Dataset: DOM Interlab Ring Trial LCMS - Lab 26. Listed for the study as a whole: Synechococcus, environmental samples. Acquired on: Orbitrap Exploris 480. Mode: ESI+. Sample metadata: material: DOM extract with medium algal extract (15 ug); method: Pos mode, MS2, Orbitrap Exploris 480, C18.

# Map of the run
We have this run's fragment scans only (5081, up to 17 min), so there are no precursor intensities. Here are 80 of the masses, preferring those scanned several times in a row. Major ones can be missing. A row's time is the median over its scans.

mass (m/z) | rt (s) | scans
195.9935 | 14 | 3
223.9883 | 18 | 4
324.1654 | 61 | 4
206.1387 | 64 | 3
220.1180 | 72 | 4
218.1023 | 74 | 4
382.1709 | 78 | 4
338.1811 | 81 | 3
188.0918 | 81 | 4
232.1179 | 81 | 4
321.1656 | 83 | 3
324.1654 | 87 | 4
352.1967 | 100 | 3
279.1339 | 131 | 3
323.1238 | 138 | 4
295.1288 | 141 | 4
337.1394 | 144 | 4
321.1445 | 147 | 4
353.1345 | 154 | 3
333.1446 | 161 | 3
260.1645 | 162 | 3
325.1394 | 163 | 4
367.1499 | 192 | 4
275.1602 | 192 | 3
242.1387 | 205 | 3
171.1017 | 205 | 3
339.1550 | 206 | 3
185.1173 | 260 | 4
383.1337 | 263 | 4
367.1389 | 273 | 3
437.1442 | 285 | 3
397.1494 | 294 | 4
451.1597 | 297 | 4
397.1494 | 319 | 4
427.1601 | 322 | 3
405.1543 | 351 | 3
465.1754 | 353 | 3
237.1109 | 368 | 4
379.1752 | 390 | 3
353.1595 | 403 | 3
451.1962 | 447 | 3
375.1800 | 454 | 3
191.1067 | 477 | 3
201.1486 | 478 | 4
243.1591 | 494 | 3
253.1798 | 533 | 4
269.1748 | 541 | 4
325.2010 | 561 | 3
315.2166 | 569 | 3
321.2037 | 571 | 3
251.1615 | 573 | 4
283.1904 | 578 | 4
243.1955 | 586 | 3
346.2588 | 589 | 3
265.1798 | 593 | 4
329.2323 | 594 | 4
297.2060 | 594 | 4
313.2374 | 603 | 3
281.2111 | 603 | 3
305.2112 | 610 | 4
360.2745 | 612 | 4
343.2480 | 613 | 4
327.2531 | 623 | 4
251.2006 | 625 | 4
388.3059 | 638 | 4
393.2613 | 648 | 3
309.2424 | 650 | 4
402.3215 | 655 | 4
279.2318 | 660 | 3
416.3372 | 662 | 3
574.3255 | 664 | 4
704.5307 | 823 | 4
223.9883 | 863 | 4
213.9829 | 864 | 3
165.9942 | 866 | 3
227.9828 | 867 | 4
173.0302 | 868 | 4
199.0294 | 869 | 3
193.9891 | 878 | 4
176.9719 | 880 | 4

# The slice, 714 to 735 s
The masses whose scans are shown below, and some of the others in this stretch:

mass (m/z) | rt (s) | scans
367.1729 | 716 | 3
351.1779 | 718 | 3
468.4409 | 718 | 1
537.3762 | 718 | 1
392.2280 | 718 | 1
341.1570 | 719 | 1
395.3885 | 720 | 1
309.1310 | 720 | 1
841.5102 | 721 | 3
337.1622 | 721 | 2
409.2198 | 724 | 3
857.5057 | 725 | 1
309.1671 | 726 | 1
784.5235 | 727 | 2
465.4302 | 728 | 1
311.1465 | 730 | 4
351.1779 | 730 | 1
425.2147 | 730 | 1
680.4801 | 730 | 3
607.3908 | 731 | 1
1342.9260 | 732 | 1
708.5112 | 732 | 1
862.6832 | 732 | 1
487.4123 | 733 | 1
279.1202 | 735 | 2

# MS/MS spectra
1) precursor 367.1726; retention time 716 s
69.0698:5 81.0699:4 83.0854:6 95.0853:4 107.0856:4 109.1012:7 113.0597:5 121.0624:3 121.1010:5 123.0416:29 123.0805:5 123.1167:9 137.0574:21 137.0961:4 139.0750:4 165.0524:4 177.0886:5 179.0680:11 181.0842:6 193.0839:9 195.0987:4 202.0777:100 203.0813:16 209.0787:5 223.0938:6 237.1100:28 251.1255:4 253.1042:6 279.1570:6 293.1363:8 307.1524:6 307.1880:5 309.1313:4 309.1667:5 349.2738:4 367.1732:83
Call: Likely formula C17H28O7 ([M+Na]+, ion C17H28NaO7+).

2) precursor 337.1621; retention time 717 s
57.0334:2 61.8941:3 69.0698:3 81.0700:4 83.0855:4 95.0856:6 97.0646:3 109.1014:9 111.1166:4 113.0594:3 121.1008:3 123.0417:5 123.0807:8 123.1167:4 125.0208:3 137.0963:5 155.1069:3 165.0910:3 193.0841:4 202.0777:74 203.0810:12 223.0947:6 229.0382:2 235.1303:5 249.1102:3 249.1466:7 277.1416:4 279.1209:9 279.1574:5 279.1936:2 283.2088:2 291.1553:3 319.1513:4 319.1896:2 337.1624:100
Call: Ion formula probably C16H26NaO6+.

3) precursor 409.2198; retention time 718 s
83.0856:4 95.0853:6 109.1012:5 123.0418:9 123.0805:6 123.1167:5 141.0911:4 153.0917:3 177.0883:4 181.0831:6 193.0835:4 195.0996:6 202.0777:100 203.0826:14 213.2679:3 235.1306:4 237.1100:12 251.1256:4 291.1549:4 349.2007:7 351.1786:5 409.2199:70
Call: Ion formula probably C20H34NaO7+. This scan alone may not settle the call.

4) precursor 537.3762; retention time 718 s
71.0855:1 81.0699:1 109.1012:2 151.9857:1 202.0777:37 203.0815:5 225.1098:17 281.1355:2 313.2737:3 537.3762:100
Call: Ion formula C29H54NaO7+; adduct and structure open. Another ion of the same compound would help confirm this.

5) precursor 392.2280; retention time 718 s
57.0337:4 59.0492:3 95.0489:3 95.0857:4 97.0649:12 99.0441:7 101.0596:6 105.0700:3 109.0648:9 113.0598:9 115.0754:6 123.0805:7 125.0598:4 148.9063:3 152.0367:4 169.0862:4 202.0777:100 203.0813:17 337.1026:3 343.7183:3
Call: Ion formula probably C18H34NO8+. Another ion of the same compound would help confirm this.
Fragment ions:
97.0649 C6H9O+
99.0441 C5H7O2+
101.0596 C5H9O2+
109.0648 C7H9O+
113.0598 C6H9O2+
115.0754 C6H11O2+
123.0805 C8H11O+

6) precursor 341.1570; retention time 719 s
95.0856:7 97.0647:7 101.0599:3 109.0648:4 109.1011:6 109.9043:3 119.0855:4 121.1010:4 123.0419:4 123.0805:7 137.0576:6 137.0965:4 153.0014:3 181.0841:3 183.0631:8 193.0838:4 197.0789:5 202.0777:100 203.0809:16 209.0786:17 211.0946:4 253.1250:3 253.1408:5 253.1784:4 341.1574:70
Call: Ion formula probably C15H26NaO7+. This spectrum alone may not be enough to confirm it.

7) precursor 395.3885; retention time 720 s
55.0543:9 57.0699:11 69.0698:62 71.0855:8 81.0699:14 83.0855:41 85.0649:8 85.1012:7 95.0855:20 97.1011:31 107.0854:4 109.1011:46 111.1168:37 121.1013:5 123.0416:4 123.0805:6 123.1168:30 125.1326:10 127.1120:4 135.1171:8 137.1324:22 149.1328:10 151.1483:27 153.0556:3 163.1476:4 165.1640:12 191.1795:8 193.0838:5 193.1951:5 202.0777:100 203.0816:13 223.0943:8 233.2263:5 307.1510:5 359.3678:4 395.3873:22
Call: Likely formula C26H50O2 ([M+H]+, ion C26H51O2+).
Fragment ions:
55.0543 C4H7+
57.0699 C4H9+
69.0698 C5H9+
71.0855 C5H11+
81.0699 C6H9+
83.0855 C6H11+
85.0649 C5H9O+
85.1012 C6H13+
95.0855 C7H11+
97.1011 C7H13+
107.0854 C8H11+
109.1011 C8H13+
111.1168 C8H15+
121.1013 C9H13+
123.0805 C8H11O+
123.1168 C9H15+
125.1326 C9H17+
135.1171 C10H15+
137.1324 C10H17+
149.1328 C11H17+
151.1483 C11H19+
163.1476 C12H19+
165.1640 C12H21+
191.1795 C14H23+
193.1951 C14H25+
395.3873 C26H51O2+ (precursor)

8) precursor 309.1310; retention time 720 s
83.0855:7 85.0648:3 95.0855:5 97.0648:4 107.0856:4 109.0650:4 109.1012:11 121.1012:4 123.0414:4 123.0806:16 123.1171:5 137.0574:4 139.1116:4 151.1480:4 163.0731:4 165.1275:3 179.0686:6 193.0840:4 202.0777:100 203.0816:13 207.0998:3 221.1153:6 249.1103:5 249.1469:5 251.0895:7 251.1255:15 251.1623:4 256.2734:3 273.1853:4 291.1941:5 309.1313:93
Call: Ion formula probably C14H22NaO6+.

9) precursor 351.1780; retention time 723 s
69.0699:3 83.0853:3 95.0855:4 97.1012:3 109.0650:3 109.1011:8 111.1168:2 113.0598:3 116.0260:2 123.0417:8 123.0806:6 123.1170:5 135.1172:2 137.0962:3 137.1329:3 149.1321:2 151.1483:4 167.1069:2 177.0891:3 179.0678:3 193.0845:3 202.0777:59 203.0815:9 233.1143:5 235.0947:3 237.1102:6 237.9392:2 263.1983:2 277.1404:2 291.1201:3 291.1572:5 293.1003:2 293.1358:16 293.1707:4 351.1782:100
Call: Ion formula probably C17H28NaO6+.

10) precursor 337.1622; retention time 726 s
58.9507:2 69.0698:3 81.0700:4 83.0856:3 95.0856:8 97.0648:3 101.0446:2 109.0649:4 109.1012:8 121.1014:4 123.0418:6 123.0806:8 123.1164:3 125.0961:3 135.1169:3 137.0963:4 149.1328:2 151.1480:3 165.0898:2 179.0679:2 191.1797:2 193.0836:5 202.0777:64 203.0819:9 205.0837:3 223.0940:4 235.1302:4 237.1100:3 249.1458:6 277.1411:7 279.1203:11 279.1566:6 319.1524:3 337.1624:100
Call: Ion formula probably C16H26NaO6+.

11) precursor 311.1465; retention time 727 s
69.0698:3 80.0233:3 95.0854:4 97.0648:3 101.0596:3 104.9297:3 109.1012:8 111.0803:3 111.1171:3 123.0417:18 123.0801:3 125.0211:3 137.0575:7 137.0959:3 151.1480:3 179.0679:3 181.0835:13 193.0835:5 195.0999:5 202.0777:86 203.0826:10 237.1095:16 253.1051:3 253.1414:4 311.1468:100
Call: Ion formula probably C14H24NaO6+.

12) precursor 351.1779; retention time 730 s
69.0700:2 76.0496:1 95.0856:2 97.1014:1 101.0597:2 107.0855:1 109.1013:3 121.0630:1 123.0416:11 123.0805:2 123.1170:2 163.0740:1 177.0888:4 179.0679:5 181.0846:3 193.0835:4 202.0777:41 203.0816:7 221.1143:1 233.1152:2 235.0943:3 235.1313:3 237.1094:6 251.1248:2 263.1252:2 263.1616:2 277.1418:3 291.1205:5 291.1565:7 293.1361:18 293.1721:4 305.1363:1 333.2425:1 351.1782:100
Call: Ion formula probably C17H28NaO6+.
Fragment ions:
69.0700 C5H9+
95.0856 C7H11+
101.0597 C5H9O2+
109.1013 C8H13+
123.0416 C5H8NaO2+
123.0805 C8H11O+
123.1170 C9H15+
177.0888 C9H14NaO2+ (loss of C8H14O4)
179.0679 C8H12NaO3+ (loss of C9H16O3)
193.0835 C9H14NaO3+ (loss of C8H14O3)
233.1152 C12H18NaO3+ (loss of C5H10O3)
235.0943 C11H16NaO4+ (loss of C6H12O2)
235.1313 C12H20NaO3+ (loss of C5H8O3)
237.1094 C11H18NaO4+ (loss of C6H10O2)
251.1248 C12H20NaO4+ (loss of C5H8O2)
263.1252 C13H20NaO4+ (loss of C4H8O2)
263.1616 C14H24NaO3+ (loss of C3H4O3)
277.1418 C14H22NaO4+ (loss of C3H6O2)
291.1205 C14H20NaO5+ (loss of C3H8O)
291.1565 C15H24NaO4+ (loss of C2H4O2)
293.1361 C14H22NaO5+ (loss of C3H6O)
293.1721 C15H26NaO4+ (loss of C2H2O2)
351.1782 C17H28NaO6+ (precursor)

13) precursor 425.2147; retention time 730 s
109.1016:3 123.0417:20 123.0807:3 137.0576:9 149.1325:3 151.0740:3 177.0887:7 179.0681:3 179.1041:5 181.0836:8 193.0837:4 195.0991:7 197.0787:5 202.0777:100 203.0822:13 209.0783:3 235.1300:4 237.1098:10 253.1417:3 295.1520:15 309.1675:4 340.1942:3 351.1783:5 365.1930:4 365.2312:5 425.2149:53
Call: Likely formula C20H34O8 ([M+Na]+, ion C20H34NaO8+). This scan alone may not settle the call.
Fragment ions:
123.0417 C5H8NaO2+
137.0576 C6H10NaO2+
177.0887 C9H14NaO2+
179.1041 C9H16NaO2+
181.0836 C8H14NaO3+
195.0991 C9H16NaO3+
197.0787 C8H14NaO4+
235.1300 C12H20NaO3+ (loss of C8H14O5)
237.1098 C11H18NaO4+ (loss of C9H16O4)
295.1520 C14H24NaO5+ (loss of C6H10O3)
351.1783 C17H28NaO6+ (loss of C3H6O2)
425.2149 C20H34NaO8+ (precursor)

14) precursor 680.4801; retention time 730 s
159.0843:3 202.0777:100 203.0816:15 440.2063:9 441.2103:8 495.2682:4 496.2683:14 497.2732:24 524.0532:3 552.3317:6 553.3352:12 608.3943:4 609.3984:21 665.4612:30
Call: Ion formula probably C42H67NO4P+. This scan alone may not settle the call.

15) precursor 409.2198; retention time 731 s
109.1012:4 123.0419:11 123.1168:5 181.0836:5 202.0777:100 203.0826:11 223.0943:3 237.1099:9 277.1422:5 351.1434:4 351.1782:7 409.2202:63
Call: Ion formula probably C20H34NaO7+. This scan alone may not settle the call.

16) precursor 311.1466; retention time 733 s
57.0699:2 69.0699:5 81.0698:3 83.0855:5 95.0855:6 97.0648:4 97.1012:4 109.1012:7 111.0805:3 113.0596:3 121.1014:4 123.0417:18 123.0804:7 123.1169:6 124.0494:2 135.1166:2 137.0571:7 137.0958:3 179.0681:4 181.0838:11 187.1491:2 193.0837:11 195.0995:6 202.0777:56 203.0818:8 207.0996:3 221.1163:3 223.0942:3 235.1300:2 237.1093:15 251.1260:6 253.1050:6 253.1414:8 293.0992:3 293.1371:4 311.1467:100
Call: Ion formula probably C14H24NaO6+.
Fragment ions:
57.0699 C4H9+
69.0699 C5H9+
81.0698 C6H9+
83.0855 C6H11+
95.0855 C7H11+
97.0648 C6H9O+
97.1012 C7H13+
109.1012 C8H13+
111.0805 C7H11O+
113.0596 C6H9O2+ (loss of C8H15NaO4)
121.1014 C9H13+ (loss of C5H11NaO6)
123.0417 C5H8NaO2+ (loss of C9H16O4)
123.0804 C8H11O+ (loss of C6H13NaO5)
123.1169 C9H15+ (loss of C5H9NaO6)
135.1166 C10H15+ (loss of C4H9NaO6)
137.0571 C6H10NaO2+ (loss of C8H14O4)
137.0958 C9H13O+ (loss of C5H11NaO5)
179.0681 C8H12NaO3+ (loss of C6H12O3)
181.0838 C8H14NaO3+ (loss of C6H10O3)
193.0837 C9H14NaO3+ (loss of C5H10O3)
195.0995 C9H16NaO3+ (loss of C5H8O3)
207.0996 C10H16NaO3+ (loss of C4H8O3)
221.1163 C13H17O3+
223.0942 C10H16NaO4+ (loss of C4H8O2)
235.1300 C12H20NaO3+ (loss of C2H4O3)
237.1093 C11H18NaO4+ (loss of C3H6O2)
251.1260 C12H20NaO4+ (loss of C2H4O2)
253.1050 C11H18NaO5+ (loss of C3H6O)
253.1414 C12H22NaO4+ (loss of C2H2O2)
311.1467 C14H24NaO6+ (precursor)

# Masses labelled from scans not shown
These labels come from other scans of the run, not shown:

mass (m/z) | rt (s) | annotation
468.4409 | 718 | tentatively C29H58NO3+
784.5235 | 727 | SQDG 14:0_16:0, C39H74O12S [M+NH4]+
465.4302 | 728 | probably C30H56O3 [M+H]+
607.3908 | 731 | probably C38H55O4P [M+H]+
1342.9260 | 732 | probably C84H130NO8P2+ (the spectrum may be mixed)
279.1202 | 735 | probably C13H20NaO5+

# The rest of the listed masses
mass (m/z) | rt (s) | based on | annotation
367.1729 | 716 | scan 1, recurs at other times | probably C17H28O7 [M+Na]+ (perhaps background, or a peak's tail)
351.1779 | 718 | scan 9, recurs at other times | tentatively C17H28NaO6+ (perhaps background, or a peak's tail)
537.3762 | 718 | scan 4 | probably C29H54NaO7+
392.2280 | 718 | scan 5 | tentatively C18H34NO8+
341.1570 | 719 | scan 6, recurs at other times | tentatively C15H26NaO7+ (perhaps background, or a peak's tail)
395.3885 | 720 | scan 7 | probably C26H50O2 [M+H]+
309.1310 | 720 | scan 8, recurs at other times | tentatively C14H22NaO6+ (perhaps background, or a peak's tail)
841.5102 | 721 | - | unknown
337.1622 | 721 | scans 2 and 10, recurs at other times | tentatively C16H26NaO6+ (perhaps background, or a peak's tail)
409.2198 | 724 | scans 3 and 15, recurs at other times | tentatively C20H34NaO7+ (perhaps background, or a peak's tail)
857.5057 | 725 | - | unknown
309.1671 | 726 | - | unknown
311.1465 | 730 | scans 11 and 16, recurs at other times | tentatively C14H24NaO6+ (perhaps background, or a peak's tail)
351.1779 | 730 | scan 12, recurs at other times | tentatively C17H28NaO6+ (perhaps background, or a peak's tail)
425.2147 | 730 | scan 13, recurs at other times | probably C20H34O8 [M+Na]+ (perhaps background, or a peak's tail)
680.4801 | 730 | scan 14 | tentatively C42H67NO4P+
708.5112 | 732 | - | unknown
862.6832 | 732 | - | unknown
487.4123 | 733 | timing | probably [M+Na]+ of the molecule that gives 465.4302 (C30H56O3)

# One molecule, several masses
- At 728 s, 2 masses probably come from one molecule, C30H56O3: 465.4302 [M+H]+ and 487.4123 [M+Na]+.